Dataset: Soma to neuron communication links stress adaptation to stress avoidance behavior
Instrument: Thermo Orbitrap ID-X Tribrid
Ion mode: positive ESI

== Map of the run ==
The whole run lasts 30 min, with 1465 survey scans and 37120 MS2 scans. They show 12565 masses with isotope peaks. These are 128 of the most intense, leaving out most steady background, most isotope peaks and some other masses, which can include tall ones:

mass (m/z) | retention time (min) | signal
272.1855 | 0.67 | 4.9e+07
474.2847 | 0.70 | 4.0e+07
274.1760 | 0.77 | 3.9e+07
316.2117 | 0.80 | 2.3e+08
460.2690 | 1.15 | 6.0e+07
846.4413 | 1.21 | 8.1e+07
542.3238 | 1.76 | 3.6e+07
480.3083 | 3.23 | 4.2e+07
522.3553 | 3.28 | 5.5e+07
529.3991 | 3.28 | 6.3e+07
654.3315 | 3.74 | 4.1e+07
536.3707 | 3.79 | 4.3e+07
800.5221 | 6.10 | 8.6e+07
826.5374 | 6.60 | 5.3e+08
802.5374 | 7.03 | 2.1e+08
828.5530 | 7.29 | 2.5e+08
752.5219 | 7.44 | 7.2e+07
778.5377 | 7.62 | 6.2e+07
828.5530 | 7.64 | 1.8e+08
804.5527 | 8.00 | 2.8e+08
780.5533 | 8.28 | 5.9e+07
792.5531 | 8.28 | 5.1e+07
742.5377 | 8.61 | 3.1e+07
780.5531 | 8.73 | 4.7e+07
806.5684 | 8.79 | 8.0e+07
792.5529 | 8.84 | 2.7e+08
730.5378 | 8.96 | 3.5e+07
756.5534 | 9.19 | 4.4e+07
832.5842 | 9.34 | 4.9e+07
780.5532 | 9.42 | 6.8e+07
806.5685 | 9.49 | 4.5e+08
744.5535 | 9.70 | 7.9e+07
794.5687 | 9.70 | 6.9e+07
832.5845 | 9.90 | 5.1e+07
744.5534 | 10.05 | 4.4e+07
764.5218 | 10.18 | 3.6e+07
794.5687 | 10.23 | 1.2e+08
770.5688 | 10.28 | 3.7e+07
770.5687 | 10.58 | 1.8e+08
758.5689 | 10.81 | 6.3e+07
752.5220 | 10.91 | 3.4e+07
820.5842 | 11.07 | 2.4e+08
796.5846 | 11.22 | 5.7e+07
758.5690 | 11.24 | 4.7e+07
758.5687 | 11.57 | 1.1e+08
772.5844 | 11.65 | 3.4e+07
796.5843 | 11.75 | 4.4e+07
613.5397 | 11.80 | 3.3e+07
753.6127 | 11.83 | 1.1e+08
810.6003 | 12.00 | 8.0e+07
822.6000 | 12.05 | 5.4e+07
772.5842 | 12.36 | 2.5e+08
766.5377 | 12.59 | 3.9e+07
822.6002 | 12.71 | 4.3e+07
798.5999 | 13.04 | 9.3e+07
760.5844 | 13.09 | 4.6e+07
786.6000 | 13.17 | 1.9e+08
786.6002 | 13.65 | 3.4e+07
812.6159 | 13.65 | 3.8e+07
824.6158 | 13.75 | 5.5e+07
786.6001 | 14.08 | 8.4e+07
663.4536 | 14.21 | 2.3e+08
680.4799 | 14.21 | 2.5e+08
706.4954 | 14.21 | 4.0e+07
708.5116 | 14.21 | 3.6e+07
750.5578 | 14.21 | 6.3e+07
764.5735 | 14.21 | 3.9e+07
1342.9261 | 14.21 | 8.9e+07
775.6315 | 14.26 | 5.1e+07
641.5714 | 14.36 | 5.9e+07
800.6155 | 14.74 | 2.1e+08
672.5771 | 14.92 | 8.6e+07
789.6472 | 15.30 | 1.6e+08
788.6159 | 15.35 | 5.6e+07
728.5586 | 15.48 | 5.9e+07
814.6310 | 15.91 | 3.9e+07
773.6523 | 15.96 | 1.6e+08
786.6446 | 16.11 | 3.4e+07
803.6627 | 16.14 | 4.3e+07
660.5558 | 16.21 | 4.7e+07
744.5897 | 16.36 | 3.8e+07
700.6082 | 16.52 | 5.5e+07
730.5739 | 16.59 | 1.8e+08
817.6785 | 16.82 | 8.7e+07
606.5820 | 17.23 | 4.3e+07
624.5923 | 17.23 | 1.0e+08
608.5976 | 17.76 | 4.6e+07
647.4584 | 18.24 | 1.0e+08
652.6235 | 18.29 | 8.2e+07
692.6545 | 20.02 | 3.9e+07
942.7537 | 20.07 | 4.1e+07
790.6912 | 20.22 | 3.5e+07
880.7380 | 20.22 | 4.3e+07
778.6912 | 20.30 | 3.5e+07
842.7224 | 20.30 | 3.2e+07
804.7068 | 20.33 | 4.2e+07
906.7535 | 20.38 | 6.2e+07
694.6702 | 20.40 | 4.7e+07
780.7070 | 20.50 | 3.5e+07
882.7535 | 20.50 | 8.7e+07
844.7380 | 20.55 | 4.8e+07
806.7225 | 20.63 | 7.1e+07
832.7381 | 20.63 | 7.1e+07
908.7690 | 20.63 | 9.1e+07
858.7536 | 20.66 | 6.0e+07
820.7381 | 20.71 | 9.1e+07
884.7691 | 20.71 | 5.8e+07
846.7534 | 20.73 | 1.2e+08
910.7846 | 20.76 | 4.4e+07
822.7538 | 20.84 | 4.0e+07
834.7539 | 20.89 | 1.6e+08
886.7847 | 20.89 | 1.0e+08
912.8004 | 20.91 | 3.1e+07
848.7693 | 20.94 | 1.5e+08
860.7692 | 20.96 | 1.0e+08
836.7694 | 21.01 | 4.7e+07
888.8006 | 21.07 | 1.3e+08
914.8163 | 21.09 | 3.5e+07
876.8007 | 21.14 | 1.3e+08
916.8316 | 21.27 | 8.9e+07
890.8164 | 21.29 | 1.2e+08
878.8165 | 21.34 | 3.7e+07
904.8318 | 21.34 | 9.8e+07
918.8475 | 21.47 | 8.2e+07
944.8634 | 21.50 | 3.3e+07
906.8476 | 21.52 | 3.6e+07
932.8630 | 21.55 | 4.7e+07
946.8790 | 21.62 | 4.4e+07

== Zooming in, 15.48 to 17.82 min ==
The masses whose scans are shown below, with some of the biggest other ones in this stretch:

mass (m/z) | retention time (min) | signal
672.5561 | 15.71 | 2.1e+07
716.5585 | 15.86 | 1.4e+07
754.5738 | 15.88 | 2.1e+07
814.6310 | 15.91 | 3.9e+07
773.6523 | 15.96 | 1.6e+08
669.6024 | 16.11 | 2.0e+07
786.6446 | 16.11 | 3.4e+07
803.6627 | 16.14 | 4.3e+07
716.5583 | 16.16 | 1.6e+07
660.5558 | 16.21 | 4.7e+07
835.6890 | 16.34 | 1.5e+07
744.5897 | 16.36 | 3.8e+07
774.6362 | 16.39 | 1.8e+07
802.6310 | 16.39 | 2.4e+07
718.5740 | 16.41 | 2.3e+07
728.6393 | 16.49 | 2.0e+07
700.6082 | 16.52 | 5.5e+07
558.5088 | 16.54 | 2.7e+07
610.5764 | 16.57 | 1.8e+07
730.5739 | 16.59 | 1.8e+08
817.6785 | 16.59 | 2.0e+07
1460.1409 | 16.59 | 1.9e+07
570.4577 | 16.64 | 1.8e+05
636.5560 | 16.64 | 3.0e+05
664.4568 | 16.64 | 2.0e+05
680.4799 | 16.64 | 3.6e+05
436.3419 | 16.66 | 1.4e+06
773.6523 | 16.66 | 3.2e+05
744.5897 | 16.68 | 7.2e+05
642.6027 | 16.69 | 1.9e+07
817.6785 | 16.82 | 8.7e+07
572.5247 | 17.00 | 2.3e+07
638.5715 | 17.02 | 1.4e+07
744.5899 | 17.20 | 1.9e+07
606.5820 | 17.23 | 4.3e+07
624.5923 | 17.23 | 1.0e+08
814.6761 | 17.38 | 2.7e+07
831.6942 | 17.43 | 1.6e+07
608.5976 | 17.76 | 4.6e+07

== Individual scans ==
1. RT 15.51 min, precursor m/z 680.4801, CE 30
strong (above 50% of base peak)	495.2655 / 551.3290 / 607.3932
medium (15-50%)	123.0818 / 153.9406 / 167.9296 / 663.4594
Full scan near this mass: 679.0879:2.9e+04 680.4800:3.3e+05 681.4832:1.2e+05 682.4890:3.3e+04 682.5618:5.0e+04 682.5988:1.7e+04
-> Ion formula probably C42H67NO4P+. This scan alone may not settle the call.

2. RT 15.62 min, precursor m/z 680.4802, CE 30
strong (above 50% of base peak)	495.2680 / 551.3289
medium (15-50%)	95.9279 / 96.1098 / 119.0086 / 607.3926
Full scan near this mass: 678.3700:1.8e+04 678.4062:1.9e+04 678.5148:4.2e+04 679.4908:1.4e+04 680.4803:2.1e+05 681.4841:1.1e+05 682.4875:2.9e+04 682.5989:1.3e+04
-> Ion formula probably C42H67NO4P+. This scan alone may not settle the call.

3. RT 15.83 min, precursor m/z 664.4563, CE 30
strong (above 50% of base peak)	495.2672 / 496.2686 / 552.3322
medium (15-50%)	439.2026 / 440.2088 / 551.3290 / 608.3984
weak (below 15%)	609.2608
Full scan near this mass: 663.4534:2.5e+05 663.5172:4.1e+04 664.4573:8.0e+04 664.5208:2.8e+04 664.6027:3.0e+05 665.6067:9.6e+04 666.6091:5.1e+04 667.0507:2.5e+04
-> Composition C42H64O4P+; not identified further. What was isolated is the M+1 isotope of that ion. The spectrum may be mixed.

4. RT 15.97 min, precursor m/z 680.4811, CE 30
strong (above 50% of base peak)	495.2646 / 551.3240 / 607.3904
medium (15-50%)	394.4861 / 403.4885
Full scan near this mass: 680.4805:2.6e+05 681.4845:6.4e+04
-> Tentatively Tris(2,4-di-tert-butylphenyl)phosphate, CC(C)(C)c1ccc(OP(=O)(Oc2ccc(C(C)(C)C)cc2C(C)(C)C)Oc2ccc(C(C)(C)C)cc2C(C)(C)C)c(C(C)(C)C)c1 (C42H63O4P, [M+NH4]+). This scan alone may not settle the call.
Peak assignments:
- 495.2646 = C30H40O4P+
- 607.3904 = C38H56O4P+ (C4H11N lost)
Candidates for C42H63O4P [M+NH4]+, with the chance of each:
- Tris(2,4-di-tert-butylphenyl)phosphate, CC(C)(C)c1ccc(OP(=O)(Oc2ccc(C(C)(C)C)cc2C(C)(C)C)Oc2ccc(C(C)(C)C)cc2C(C)(C)C)c(C(C)(C)C)c1, p=55%
- not listed, p=45%

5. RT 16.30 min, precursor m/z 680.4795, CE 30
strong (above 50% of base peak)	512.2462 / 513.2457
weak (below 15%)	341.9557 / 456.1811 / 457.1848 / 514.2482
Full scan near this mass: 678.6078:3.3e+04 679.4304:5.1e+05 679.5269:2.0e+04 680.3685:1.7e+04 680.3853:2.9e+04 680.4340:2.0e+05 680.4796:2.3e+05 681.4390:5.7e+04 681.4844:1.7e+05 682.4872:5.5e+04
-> Ion formula probably C42H67NO4P+. This scan alone may not settle the call. Much of the strong signal is not assigned to this ion. The spectrum may be mixed.

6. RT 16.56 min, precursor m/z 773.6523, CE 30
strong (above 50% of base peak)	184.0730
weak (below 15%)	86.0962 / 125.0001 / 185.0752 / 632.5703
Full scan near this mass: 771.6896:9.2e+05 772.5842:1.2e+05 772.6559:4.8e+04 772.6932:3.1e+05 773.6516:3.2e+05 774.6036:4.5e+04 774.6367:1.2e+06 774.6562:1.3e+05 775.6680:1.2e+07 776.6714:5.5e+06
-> [M+H]+ of SM 39:1;O2, C44H89N2O6P (rule-based lipid annotation). Only the total of carbons and double bonds is known.
Peak assignments:
- 184.0730 = C5H15NO4P+

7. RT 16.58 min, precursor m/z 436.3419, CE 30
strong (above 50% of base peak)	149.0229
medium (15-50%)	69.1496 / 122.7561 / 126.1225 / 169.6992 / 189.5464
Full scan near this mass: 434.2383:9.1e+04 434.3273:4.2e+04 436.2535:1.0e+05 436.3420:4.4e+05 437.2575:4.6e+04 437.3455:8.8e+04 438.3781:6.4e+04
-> Composition C26H46NO4+; not identified further. This scan alone may not settle the call. Much of the strong signal is not assigned to this ion.

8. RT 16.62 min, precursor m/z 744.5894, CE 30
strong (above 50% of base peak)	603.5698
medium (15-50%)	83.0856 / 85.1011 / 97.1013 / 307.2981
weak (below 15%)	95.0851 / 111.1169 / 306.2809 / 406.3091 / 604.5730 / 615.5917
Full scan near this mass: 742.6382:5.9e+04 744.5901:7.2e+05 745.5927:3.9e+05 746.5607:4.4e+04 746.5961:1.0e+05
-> Ion formula probably C42H83NO7P+.
Peak assignments:
- 83.0856 = C6H11+
- 85.1011 = C6H13+
- 95.0851 = C7H11+
- 97.1013 = C7H13+
- 111.1169 = C8H15+
- 307.2981 = C21H39O+
- 406.3091 = C28H40NO+
- 603.5698 = C40H75O3+

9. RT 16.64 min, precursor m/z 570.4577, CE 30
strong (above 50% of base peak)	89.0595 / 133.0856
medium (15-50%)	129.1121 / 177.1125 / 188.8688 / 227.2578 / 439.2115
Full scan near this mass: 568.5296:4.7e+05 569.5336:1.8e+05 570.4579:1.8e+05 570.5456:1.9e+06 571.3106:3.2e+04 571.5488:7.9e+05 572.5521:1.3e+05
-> C29H64NO9+; most likely C29H60O9 as [M+NH4]+. No structure assigned.
Peak assignments:
- 89.0595 = C4H9O2+
- 133.0856 = C6H13O3+
- 177.1125 = C8H17O4+
Candidates for C29H60O9 [M+NH4]+, with the chance of each:
- CCCCCCCCCCCC(C)OCCOCCOCCOCCOCCOCCOCCOCCO, p=26%
- CCCCCCCCCCCCCOCCOCCOCCOCCOCCOCCOCCOCCO, p=14%
- CCCCCCCCCCC(CC)OCCOCCOCCOCCOCCOCCOCCOCCO (in silico), p=4%
- CCCCCCC(CCCCCC)OCCOCCOCCOCCOCCOCCOCCOCCO (in silico), p=3%
- not listed, p=53%

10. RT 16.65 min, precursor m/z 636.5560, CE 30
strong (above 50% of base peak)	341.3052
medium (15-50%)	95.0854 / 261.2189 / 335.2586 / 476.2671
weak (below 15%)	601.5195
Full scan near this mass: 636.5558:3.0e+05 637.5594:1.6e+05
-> Lipid: DG 18:0_18:3 (C39H70O5, [M+NH4]+). Chain lengths come from the fragments; sn-positions and double-bond positions are open.
Peak assignments:
- 95.0854 = C7H11+
- 341.3052 = C21H41O3+
- 601.5195 = C39H69O4+ (H2O + NH3 lost)

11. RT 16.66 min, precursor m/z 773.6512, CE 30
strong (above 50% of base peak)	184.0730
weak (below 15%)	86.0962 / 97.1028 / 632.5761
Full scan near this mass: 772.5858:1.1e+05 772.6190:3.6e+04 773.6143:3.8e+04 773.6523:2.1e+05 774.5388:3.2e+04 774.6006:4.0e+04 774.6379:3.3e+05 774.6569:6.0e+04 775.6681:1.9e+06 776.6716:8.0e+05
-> Lipid SM 39:1;O2 (C44H89N2O6P, [M+H]+); chains and positions are not fixed.
Peak assignments:
- 184.0730 = C5H15NO4P+

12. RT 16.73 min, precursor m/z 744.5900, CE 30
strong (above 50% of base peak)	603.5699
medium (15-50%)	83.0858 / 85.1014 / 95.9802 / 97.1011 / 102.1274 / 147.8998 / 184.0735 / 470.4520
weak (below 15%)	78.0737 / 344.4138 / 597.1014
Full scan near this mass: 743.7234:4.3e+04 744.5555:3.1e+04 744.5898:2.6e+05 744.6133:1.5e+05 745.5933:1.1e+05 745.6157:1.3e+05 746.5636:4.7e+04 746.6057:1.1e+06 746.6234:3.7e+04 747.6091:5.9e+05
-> Composition C42H83NO7P+; not identified further.
Peak assignments:
- 83.0858 = C6H11+
- 85.1014 = C6H13+
- 97.1011 = C7H13+
- 102.1274 = C6H16N+
- 184.0735 = C5H15NO4P+
- 603.5699 = C40H75O3+

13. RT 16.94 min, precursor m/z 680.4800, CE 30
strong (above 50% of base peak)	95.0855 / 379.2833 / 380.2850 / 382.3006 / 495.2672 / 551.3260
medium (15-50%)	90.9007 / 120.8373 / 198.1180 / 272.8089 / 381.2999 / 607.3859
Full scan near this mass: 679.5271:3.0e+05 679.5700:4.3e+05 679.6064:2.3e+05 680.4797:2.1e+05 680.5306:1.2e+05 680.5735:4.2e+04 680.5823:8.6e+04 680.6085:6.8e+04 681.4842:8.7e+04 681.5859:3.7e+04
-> Ion formula probably C42H67NO4P+. This scan alone may not settle the call. The spectrum may be mixed.

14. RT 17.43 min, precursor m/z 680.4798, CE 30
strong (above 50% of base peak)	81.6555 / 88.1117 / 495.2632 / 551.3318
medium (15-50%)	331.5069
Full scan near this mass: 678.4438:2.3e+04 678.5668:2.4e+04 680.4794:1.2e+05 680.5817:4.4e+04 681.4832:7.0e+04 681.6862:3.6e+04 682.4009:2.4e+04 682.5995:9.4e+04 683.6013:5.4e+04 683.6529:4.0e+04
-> Ion formula probably C42H67NO4P+.

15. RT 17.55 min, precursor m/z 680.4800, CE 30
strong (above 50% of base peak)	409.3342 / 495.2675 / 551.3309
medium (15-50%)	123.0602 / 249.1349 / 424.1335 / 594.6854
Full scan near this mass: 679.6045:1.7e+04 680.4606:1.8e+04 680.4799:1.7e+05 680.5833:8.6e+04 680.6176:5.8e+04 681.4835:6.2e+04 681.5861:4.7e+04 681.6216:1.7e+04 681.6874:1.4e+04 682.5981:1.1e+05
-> Ion formula probably C42H67NO4P+. This scan alone may not settle the call.

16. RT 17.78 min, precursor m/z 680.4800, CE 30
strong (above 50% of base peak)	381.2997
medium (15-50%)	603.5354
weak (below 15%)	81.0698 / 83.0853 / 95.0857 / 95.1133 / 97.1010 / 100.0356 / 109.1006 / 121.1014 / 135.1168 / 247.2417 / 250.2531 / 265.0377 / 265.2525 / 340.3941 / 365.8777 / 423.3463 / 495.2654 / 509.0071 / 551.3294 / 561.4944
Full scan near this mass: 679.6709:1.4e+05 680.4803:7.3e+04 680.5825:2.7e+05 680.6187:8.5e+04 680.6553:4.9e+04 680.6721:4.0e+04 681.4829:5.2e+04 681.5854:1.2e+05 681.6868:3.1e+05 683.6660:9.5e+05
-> Ion formula probably C42H67NO4P+. This scan alone may not settle the call. The spectrum may be mixed.

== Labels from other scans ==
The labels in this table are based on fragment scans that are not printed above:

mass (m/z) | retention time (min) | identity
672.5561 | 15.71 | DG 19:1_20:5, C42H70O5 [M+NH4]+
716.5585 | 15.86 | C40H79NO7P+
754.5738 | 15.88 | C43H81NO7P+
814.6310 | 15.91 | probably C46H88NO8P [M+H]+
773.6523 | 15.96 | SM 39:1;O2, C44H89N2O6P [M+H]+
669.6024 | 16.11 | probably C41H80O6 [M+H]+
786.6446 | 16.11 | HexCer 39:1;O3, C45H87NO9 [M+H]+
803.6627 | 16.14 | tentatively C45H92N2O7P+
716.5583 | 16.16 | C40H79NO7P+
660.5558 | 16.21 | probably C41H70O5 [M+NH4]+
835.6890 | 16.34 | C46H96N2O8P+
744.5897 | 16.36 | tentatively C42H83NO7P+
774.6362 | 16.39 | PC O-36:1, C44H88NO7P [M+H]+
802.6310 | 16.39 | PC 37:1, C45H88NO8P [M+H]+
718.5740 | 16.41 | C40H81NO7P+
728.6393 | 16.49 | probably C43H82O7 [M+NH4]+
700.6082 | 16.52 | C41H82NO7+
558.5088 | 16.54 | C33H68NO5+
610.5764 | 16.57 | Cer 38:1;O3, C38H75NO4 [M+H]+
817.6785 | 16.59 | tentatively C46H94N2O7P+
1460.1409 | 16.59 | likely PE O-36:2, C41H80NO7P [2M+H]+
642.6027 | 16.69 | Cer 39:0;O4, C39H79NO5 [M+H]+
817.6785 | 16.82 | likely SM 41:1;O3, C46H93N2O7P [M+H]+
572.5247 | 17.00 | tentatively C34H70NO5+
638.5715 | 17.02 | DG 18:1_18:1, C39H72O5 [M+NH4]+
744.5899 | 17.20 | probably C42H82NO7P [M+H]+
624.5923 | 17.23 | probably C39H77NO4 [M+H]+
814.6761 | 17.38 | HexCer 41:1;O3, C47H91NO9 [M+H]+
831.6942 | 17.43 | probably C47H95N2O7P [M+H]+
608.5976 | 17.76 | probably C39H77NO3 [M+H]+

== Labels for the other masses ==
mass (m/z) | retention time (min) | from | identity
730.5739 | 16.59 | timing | probably [M+H]+ of the molecule that gives 1460.1409 (likely PE O-36:2)
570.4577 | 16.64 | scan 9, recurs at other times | probably C29H60O9 [M+NH4]+ (perhaps background, or a peak's tail)
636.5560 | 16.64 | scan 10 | DG 18:0_18:3, C39H70O5 [M+NH4]+
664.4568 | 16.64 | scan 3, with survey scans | probably an isotope peak of 663.4531
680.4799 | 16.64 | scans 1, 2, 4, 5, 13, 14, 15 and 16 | tentatively Tris(2,4-di-tert-butylphenyl)phosphate, C42H63O4P [M+NH4]+, usually a lab contaminant
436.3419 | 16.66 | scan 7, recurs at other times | probably C26H46NO4+ (the spectrum may be mixed) (perhaps background, or a peak's tail)
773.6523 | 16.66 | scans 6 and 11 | SM 39:1;O2, C44H89N2O6P [M+H]+
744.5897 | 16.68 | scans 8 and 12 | tentatively C42H83NO7P+
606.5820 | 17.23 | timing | probably [M+H-H2O]+ of the molecule that gives 624.5923 (C39H77NO4)

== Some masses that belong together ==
- At 16.59 min, 2 masses probably come from one molecule, likely PE O-36:2 (C41H80NO7P): 1460.1409 [2M+H]+ and 730.5739 [M+H]+.
- At 17.23 min, 2 masses probably come from one molecule, C39H77NO4: 624.5923 [M+H]+ and 606.5820 [M+H-H2O]+.